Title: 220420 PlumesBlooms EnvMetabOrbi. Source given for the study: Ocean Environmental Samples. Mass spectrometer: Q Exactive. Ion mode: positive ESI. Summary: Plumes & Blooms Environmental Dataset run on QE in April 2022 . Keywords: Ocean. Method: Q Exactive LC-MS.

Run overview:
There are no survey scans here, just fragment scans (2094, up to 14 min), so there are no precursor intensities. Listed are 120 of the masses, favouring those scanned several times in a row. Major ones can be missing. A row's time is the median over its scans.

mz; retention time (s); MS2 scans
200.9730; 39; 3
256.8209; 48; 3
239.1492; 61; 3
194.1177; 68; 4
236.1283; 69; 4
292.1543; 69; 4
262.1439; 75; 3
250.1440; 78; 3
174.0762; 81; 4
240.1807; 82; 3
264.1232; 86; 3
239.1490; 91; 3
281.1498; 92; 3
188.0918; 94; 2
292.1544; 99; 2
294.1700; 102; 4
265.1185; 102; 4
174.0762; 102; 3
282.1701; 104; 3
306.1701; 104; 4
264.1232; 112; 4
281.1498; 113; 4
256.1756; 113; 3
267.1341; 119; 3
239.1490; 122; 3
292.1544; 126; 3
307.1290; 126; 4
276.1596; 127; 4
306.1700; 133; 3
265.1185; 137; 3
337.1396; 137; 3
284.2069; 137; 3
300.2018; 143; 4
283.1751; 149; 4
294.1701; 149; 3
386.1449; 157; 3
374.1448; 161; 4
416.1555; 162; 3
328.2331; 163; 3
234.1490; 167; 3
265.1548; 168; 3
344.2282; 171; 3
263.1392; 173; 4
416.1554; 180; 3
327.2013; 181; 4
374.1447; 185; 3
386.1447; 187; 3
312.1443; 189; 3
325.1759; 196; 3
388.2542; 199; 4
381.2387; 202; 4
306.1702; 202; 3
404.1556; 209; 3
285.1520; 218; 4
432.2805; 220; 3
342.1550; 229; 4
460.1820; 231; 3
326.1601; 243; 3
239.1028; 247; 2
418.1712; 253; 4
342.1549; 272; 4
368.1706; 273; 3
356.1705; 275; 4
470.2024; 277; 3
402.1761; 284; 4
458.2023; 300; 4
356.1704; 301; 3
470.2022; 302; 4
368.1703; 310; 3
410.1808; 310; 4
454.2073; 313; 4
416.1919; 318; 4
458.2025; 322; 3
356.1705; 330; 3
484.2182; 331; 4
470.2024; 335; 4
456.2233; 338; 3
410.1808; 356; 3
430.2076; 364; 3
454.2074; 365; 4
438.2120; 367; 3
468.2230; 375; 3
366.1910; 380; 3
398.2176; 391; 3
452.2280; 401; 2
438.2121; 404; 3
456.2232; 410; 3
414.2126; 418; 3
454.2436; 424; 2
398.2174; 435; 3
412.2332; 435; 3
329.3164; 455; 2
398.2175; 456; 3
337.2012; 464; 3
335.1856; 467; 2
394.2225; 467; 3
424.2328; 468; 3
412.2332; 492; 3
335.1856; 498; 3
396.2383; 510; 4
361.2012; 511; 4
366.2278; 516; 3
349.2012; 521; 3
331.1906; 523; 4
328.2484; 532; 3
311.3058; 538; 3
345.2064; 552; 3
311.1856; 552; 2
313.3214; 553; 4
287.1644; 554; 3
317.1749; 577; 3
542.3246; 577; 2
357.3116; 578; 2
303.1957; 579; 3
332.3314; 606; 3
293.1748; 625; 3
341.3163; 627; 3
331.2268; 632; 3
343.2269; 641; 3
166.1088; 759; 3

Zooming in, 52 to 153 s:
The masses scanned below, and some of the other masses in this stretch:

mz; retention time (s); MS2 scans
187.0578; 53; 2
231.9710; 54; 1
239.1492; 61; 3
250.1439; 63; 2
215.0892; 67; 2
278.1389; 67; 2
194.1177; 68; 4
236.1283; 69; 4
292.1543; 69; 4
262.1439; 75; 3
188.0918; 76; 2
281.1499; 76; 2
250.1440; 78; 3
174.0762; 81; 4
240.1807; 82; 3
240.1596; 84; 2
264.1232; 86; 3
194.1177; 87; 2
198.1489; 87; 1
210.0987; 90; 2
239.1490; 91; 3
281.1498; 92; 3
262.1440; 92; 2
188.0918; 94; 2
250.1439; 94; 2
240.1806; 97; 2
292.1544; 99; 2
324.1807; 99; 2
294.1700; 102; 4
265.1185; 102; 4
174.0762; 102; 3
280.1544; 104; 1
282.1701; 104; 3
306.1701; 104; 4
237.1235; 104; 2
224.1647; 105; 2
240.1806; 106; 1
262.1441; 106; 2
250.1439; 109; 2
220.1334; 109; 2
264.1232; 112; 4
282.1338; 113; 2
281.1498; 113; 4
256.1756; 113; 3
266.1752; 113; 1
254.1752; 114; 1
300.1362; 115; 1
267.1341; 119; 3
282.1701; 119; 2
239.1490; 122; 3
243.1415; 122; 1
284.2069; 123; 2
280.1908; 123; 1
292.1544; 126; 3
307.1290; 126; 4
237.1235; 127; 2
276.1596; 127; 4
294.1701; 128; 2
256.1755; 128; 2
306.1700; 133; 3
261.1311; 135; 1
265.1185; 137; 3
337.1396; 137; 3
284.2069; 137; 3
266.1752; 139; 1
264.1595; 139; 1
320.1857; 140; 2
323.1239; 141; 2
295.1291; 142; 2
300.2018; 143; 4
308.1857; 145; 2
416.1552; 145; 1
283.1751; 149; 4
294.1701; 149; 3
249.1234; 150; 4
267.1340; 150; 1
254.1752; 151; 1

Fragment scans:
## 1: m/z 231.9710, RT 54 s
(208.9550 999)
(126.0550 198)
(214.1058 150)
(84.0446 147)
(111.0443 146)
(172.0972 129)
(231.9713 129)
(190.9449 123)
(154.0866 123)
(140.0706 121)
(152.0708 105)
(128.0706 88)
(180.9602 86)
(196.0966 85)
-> Unknown.

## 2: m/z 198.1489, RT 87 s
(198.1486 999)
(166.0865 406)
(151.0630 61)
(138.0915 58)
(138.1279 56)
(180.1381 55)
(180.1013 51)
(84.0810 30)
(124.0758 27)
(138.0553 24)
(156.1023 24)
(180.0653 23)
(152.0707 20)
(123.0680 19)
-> Ion formula C11H20NO2+; adduct and structure open.

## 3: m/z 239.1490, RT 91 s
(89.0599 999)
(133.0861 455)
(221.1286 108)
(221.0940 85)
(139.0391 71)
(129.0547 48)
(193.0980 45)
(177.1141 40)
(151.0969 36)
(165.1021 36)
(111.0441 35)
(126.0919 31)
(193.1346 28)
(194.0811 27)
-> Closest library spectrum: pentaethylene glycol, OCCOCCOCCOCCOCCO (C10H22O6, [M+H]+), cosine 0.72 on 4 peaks; too weak to name it. Tentative formulas, best first: C10H23O6+, score 0.58. The first would be C10H22O6 as [M+H]+. If C10H23O6+: assigned ions: 129.0547 C6H9O3+, 89.0599 C4H9O2+.

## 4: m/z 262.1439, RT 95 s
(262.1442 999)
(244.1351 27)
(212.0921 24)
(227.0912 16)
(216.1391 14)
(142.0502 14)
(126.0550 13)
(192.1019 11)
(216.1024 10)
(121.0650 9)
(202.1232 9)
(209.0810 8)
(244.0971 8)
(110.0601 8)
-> C15H20NO3+; most likely C15H19NO3 as [M+H]+. No structure assigned.
Peaks: 262.1442: precursor | 216.1391: C14H18NO+ (loss of CH2O2) | 216.1024: C13H14NO2+ (loss of C2H6O) | 202.1232: C13H16NO+ (loss of C2H4O2) | 192.1019: C11H14NO2+ (loss of C4H6O) | 142.0502: C6H8NO3+ | 126.0550: C6H8NO2+ | 121.0650: C8H9O+ | 110.0601: C6H8NO+

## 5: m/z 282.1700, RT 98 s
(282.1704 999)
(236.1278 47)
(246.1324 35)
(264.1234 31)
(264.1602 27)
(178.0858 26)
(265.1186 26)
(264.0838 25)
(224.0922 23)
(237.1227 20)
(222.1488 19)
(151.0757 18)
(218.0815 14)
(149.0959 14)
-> C15H24NO4+; most likely C15H23NO4 as [M+H]+. No structure assigned.
Peaks: 282.1704: precursor | 264.1602: C15H22NO3+ (loss of H2O) | 236.1278: C13H18NO3+ (loss of C2H6O) | 224.0922: C11H14NO4+ (loss of C4H10) | 222.1488: C13H20NO2+ (loss of C2H4O2) | 178.0858: C10H12NO2+ | 151.0757: C9H11O2+ | 149.0959: C10H13O+

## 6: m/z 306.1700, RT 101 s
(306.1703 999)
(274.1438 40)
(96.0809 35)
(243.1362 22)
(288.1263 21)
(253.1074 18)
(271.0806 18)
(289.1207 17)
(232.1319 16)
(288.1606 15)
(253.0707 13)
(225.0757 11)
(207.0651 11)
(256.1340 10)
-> C17H24NO4+; most likely C17H23NO4 as [M+H]+. No structure assigned.
Structure candidates for C17H23NO4 [M+H]+, most likely first: 0.18 COC1CC=C2CCN3CCCC4(O)COC(=O)C=C4C23C1 | 0.82 something else
Peaks: 306.1703: precursor | 288.1606: C17H22NO3+ (loss of H2O) | 274.1438: C16H20NO3+ (loss of CH4O) | 256.1340: C16H18NO2+ | 207.0651: C11H11O4+ (loss of C6H13N) | 96.0809: C6H10N+

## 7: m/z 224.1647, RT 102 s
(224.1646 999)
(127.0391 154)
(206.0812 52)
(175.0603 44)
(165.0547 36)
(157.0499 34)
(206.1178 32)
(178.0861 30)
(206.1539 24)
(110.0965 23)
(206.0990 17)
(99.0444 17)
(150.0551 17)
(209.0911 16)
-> Tentative composition C13H22NO2+. This spectrum alone may not be enough to confirm it.

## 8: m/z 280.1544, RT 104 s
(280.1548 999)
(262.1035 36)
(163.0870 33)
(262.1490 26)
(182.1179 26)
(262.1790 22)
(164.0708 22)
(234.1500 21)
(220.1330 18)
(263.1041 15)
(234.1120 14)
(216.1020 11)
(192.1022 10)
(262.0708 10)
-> Ion formula C15H22NO4+; adduct and structure open.
Peaks: 280.1548: precursor | 234.1500: C14H20NO2+ (loss of CH2O2) | 234.1120: C13H16NO3+ (loss of C2H6O) | 220.1330: C13H18NO2+ (loss of C2H4O2) | 216.1020: C13H14NO2+ | 192.1022: C11H14NO2+ (loss of C4H8O2) | 182.1179: C10H16NO2+ (loss of C5H6O2) | 164.0708: C9H10NO2+

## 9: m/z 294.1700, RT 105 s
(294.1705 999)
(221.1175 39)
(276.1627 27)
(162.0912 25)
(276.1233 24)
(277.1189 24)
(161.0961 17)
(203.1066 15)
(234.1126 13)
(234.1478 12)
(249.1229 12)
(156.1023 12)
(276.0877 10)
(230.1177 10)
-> Tentative composition C16H24NO4+.
Peaks: 294.1705: precursor | 234.1126: C13H16NO3+ (loss of C3H8O) | 230.1177: C14H16NO2+ | 221.1175: C13H17O3+ (loss of C3H7NO) | 203.1066: C13H15O2+ (loss of C3H9NO2) | 162.0912: C10H12NO+ | 161.0961: C11H13O+ | 156.1023: C8H14NO2+

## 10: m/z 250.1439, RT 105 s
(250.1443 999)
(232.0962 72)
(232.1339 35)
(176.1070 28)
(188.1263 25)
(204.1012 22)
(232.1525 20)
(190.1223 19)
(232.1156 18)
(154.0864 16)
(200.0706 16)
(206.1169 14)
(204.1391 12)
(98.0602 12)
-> Tentative composition C14H20NO3+.
Peaks: 250.1443: precursor | 232.1339: C14H18NO2+ (loss of H2O) | 206.1169: C12H16NO2+ (loss of C2H4O) | 204.1391: C13H18NO+ (loss of CH2O2) | 204.1012: C12H14NO2+ (loss of C2H6O) | 190.1223: C12H16NO+ (loss of C2H4O2) | 176.1070: C11H14NO+ (loss of C3H6O2) | 154.0864: C8H12NO2+ (loss of C6H8O) | 98.0602: C5H8NO+

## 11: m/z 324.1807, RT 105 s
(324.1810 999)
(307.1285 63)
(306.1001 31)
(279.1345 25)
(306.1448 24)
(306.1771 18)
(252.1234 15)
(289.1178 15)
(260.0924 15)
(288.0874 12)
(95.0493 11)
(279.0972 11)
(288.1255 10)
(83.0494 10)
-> Tentative composition C17H26NO5+. Another ion of the same compound would help confirm this.

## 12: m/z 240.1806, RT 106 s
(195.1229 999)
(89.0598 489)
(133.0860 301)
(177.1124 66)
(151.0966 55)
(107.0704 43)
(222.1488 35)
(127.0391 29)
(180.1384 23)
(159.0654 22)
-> Likely 3,6,9,12-Tetraoxatetradecan-1-ol, CCOCCOCCOCCOCCO (C10H22O5, [M+NH4]+). Likely class: Organooxygen compounds.
Structure candidates for C10H22O5 [M+NH4]+, most likely first: 0.72 3,6,9,12-Tetraoxatetradecan-1-ol, CCOCCOCCOCCOCCO | 0.28 something else
Peaks: 195.1229: C8H19O5+ (loss of C2H7N) | 177.1124: C8H17O4+ | 151.0966: C6H15O4+ from *OCCOCCOCCO | 107.0704: C4H11O3+ from *OCCOCCO | 89.0598: C4H9O2+

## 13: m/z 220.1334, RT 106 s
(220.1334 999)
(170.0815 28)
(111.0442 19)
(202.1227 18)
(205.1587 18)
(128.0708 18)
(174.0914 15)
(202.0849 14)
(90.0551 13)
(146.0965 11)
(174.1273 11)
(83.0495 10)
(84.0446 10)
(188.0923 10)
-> C13H18NO2+; most likely C13H17NO2 as [M+H]+. No structure assigned.
Peaks: 220.1334: precursor | 202.1227: C13H16NO+ (loss of H2O) | 174.1273: C12H16N+ (loss of CH2O2) | 174.0914: C11H12NO+ (loss of C2H6O) | 146.0965: C10H12N+ (loss of C3H6O2) | 128.0708: C6H10NO2+ (loss of C7H8) | 111.0442: C6H7O2+ | 90.0551: C3H8NO2+ | 84.0446: C4H6NO+ | 83.0495: C5H7O+

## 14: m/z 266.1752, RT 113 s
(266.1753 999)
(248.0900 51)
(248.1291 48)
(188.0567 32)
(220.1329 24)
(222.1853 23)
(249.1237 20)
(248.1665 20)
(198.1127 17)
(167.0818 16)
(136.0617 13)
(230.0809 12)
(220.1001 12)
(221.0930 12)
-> Ion formula C15H24NO3+; adduct and structure open.

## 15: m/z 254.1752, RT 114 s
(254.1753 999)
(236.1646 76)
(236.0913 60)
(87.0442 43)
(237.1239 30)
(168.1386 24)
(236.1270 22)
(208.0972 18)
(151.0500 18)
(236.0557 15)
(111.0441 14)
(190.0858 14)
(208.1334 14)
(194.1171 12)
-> Tentative composition C14H24NO3+.

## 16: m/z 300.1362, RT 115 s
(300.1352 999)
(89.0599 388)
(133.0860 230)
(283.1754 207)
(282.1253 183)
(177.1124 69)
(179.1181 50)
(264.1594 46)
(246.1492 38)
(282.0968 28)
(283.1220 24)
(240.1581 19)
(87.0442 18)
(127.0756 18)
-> Losses from the precursor: H2O to 282.1253, HCl to 264.1594. Small ions: 89.0599 C4H9O2+. Often a marker: 89.0599 (polyethylene glycol unit); isomers are possible.

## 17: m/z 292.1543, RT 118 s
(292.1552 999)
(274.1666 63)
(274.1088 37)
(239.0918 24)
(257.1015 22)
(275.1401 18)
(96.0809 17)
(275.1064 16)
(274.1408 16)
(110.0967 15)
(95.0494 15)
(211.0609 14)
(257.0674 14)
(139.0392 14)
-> C16H22NO4+; most likely C16H21NO4 as [M+H]+. No structure assigned. A better scan would help confirm this.
Peaks: 292.1552: precursor | 139.0392: C7H7O3+ | 110.0967: C7H12N+ | 96.0809: C6H10N+ | 95.0494: C6H7O+

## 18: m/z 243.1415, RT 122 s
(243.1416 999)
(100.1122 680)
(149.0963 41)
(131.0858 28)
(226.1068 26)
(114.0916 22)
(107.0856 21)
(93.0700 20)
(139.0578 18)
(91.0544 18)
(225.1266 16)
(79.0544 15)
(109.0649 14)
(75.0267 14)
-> Unknown.

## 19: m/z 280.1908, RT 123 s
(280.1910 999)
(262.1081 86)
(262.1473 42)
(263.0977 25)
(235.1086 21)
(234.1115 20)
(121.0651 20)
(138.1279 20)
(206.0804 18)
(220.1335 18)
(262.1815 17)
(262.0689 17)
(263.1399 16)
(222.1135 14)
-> Tentative composition C16H26NO3+. A better scan would help confirm this.

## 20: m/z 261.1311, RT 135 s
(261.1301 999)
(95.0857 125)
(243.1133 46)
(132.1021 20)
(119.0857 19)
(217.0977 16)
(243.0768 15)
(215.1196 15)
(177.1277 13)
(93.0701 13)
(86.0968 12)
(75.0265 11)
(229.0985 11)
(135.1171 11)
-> Likely pentaethylene glycol, OCCOCCOCCOCCOCCO (C10H22O6, [M+Na]+). Another ion of the same compound would help confirm this.
Peaks: 261.1301: precursor | 135.1171: C10H15+ | 119.0857: C9H11+ | 95.0857: C7H11+ | 93.0701: C7H9+

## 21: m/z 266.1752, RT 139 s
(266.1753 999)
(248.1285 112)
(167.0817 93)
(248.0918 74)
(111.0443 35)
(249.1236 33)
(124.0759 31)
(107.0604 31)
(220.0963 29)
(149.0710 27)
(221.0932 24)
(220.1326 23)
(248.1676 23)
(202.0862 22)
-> Ion formula C15H24NO3+; adduct and structure open. A better scan would help confirm this.

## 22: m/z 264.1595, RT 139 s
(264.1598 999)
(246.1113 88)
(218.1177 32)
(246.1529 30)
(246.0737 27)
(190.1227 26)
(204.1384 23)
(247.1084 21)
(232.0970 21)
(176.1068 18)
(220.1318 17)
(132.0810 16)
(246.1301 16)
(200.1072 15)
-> Tentative composition C15H22NO3+.

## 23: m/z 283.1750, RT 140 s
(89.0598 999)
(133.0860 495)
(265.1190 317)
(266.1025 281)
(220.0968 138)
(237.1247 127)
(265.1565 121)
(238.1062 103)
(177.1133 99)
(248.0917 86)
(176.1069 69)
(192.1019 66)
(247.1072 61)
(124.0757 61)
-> Small ions: 124.0757 C7H10NO+, 89.0598 C4H9O2+. Often a marker: 89.0598 (polyethylene glycol unit); isomers are possible.

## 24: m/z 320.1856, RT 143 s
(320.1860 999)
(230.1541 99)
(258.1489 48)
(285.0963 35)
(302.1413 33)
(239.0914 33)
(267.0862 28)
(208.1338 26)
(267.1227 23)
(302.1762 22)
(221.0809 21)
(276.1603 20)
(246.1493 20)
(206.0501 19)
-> Tentative composition C18H26NO4+.
Peaks: 320.1860: precursor | 302.1762: C18H24NO3+ (loss of H2O) | 276.1603: C16H22NO3+ (loss of C2H4O) | 258.1489: C16H20NO2+ (loss of C2H6O2) | 246.1493: C15H20NO2+ (loss of C3H6O2) | 230.1541: C15H20NO+ (loss of C3H6O3) | 221.0809: C12H13O4+ (loss of C6H13N) | 208.1338: C12H18NO2+

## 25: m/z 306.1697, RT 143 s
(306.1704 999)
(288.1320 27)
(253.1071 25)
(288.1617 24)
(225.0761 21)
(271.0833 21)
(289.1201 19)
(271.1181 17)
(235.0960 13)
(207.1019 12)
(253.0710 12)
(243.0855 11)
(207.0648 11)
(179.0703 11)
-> Ion formula C17H24NO4+; adduct and structure open. A better scan would help confirm this.

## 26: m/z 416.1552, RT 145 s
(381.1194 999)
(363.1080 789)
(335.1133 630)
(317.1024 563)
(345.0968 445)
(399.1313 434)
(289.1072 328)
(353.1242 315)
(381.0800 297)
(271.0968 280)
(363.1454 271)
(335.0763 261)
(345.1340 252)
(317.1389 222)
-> C18H26NO10+; most likely C18H22O10 as [M+NH4]+. No structure assigned.
Peaks: 381.1194: C18H21O9+ (loss of H2O + NH3) | 363.1080: C18H19O8+ (loss of 2 H2O + NH3) | 353.1242: C17H21O8+ (loss of CH5NO2) | 345.0968: C18H17O7+ | 335.1133: C17H19O7+ | 335.0763: C16H15O8+ | 317.1024: C17H17O6+ | 289.1072: C16H17O5+ | 271.0968: C16H15O4+

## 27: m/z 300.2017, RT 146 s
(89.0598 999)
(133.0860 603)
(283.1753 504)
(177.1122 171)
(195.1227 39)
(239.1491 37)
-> C12H26O7, seen as [M+NH4]+; assigned to Hexaethylene glycol, OCCOCCOCCOCCOCCOCCO. Likely class: Organooxygen compounds.
Structure candidates for C12H26O7 [M+NH4]+, most likely first: 0.95 Hexaethylene glycol, OCCOCCOCCOCCOCCOCCO | 0.05 something else
Peaks: 283.1753: C12H27O7+ (loss of NH3) | 89.0598: C4H9O2+ from *CCOCCO

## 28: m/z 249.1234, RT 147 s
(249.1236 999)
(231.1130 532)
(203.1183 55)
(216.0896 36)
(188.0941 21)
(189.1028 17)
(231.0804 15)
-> Ion formula C13H17N2O3+; adduct and structure open.
Peaks: 249.1236: precursor | 231.1130: C13H15N2O2+ (loss of H2O) | 203.1183: C12H15N2O+ (loss of CH2O2)

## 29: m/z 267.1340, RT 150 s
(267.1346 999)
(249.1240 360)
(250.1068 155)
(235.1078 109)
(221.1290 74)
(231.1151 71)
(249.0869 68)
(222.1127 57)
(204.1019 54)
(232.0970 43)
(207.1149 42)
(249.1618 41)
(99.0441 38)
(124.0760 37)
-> C13H19N2O4+; most likely C13H18N2O4 as [M+H]+. No structure assigned.
Peaks: 267.1346: precursor | 250.1068: C13H16NO4+ (loss of NH3) | 249.1240: C13H17N2O3+ (loss of H2O) | 235.1078: C12H15N2O3+ (loss of CH4O) | 232.0970: C13H14NO3+ (loss of H2O + NH3) | 222.1127: C12H16NO3+ (loss of CH3NO) | 221.1290: C12H17N2O2+ (loss of CH2O2) | 204.1019: C12H14NO2+ (loss of CH5NO2) | 124.0760: C7H10NO+ | 99.0441: C5H7O2+

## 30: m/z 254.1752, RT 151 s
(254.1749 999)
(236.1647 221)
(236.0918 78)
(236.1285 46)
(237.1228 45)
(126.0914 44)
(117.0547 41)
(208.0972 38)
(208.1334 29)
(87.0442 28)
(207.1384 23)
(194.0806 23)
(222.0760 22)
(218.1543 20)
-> Ion formula C14H24NO3+; adduct and structure open. Another ion of the same compound would help confirm this.
Peaks: 254.1749: precursor | 236.1647: C14H22NO2+ (loss of H2O) | 218.1543: C14H20NO+ (loss of 2 H2O) | 208.1334: C12H18NO2+ (loss of C2H6O) | 207.1384: C13H19O2+ (loss of CH5NO) | 126.0914: C7H12NO+ | 117.0547: C5H9O3+ | 87.0442: C4H7O2+

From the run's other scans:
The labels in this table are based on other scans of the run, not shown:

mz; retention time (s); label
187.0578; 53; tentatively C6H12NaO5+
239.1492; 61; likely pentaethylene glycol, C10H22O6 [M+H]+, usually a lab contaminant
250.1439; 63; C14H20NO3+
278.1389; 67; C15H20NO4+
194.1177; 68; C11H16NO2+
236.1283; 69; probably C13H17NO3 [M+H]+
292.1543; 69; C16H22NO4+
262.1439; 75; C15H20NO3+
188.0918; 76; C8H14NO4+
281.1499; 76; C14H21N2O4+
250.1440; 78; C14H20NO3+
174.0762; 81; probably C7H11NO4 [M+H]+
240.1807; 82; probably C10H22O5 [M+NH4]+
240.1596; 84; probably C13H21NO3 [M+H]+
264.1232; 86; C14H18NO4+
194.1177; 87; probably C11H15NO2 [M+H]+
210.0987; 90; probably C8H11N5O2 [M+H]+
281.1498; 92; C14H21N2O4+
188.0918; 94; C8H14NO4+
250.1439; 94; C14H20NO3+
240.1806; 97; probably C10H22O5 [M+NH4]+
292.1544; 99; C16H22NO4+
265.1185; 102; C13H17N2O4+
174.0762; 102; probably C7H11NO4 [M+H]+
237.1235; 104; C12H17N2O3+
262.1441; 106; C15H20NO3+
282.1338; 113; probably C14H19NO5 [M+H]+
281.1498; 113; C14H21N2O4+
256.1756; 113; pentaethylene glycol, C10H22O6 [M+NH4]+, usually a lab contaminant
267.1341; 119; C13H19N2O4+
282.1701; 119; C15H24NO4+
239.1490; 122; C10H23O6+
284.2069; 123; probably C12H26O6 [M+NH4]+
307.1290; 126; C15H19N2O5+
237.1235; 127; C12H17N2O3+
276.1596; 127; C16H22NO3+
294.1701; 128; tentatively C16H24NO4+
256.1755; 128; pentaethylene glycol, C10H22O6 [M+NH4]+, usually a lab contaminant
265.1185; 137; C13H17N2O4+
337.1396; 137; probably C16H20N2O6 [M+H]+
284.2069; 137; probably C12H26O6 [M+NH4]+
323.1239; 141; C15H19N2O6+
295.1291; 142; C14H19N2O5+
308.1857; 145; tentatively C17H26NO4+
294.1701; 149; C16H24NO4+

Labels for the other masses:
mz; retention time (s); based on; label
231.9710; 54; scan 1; unassigned
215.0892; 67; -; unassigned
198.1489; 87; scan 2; probably C11H20NO2+
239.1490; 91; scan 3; unassigned
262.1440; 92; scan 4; probably C15H19NO3 [M+H]+
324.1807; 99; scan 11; tentatively C17H26NO5+
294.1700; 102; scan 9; tentatively C16H24NO4+
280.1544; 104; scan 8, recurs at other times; C15H22NO4+ (perhaps background, or a peak's tail)
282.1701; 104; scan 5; probably C15H23NO4 [M+H]+
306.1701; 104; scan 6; probably C17H23NO4 [M+H]+
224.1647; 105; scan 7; tentatively C13H22NO2+
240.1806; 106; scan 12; likely 3,6,9,12-Tetraoxatetradecan-1-ol, C10H22O5 [M+NH4]+, usually a lab contaminant
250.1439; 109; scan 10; tentatively C14H20NO3+
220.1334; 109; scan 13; probably C13H17NO2 [M+H]+
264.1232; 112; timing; probably [M+H-H2O]+ of the molecule that gives 282.1338 (C14H19NO5)
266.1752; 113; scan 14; probably C15H24NO3+
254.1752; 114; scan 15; tentatively C14H24NO3+
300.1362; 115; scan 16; unassigned
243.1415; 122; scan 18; unassigned
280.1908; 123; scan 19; tentatively C16H26NO3+
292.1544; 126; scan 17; probably C16H21NO4 [M+H]+
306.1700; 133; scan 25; probably C17H24NO4+
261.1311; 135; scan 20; likely pentaethylene glycol, C10H22O6 [M+Na]+, usually a lab contaminant
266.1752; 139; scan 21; probably C15H24NO3+
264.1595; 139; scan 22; tentatively C15H22NO3+
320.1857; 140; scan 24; tentatively C18H26NO4+
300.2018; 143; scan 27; Hexaethylene glycol, C12H26O7 [M+NH4]+, usually a lab contaminant
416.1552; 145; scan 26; probably C18H22O10 [M+NH4]+
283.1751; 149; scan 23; unassigned
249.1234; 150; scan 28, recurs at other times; C13H17N2O3+ (perhaps background, or a peak's tail)
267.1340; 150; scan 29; probably C13H18N2O4 [M+H]+
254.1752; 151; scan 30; probably C14H24NO3+

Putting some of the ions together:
- At 113 s, 2 masses probably come from one molecule, C14H19NO5: 282.1338 [M+H]+ and 264.1232 [M+H-H2O]+.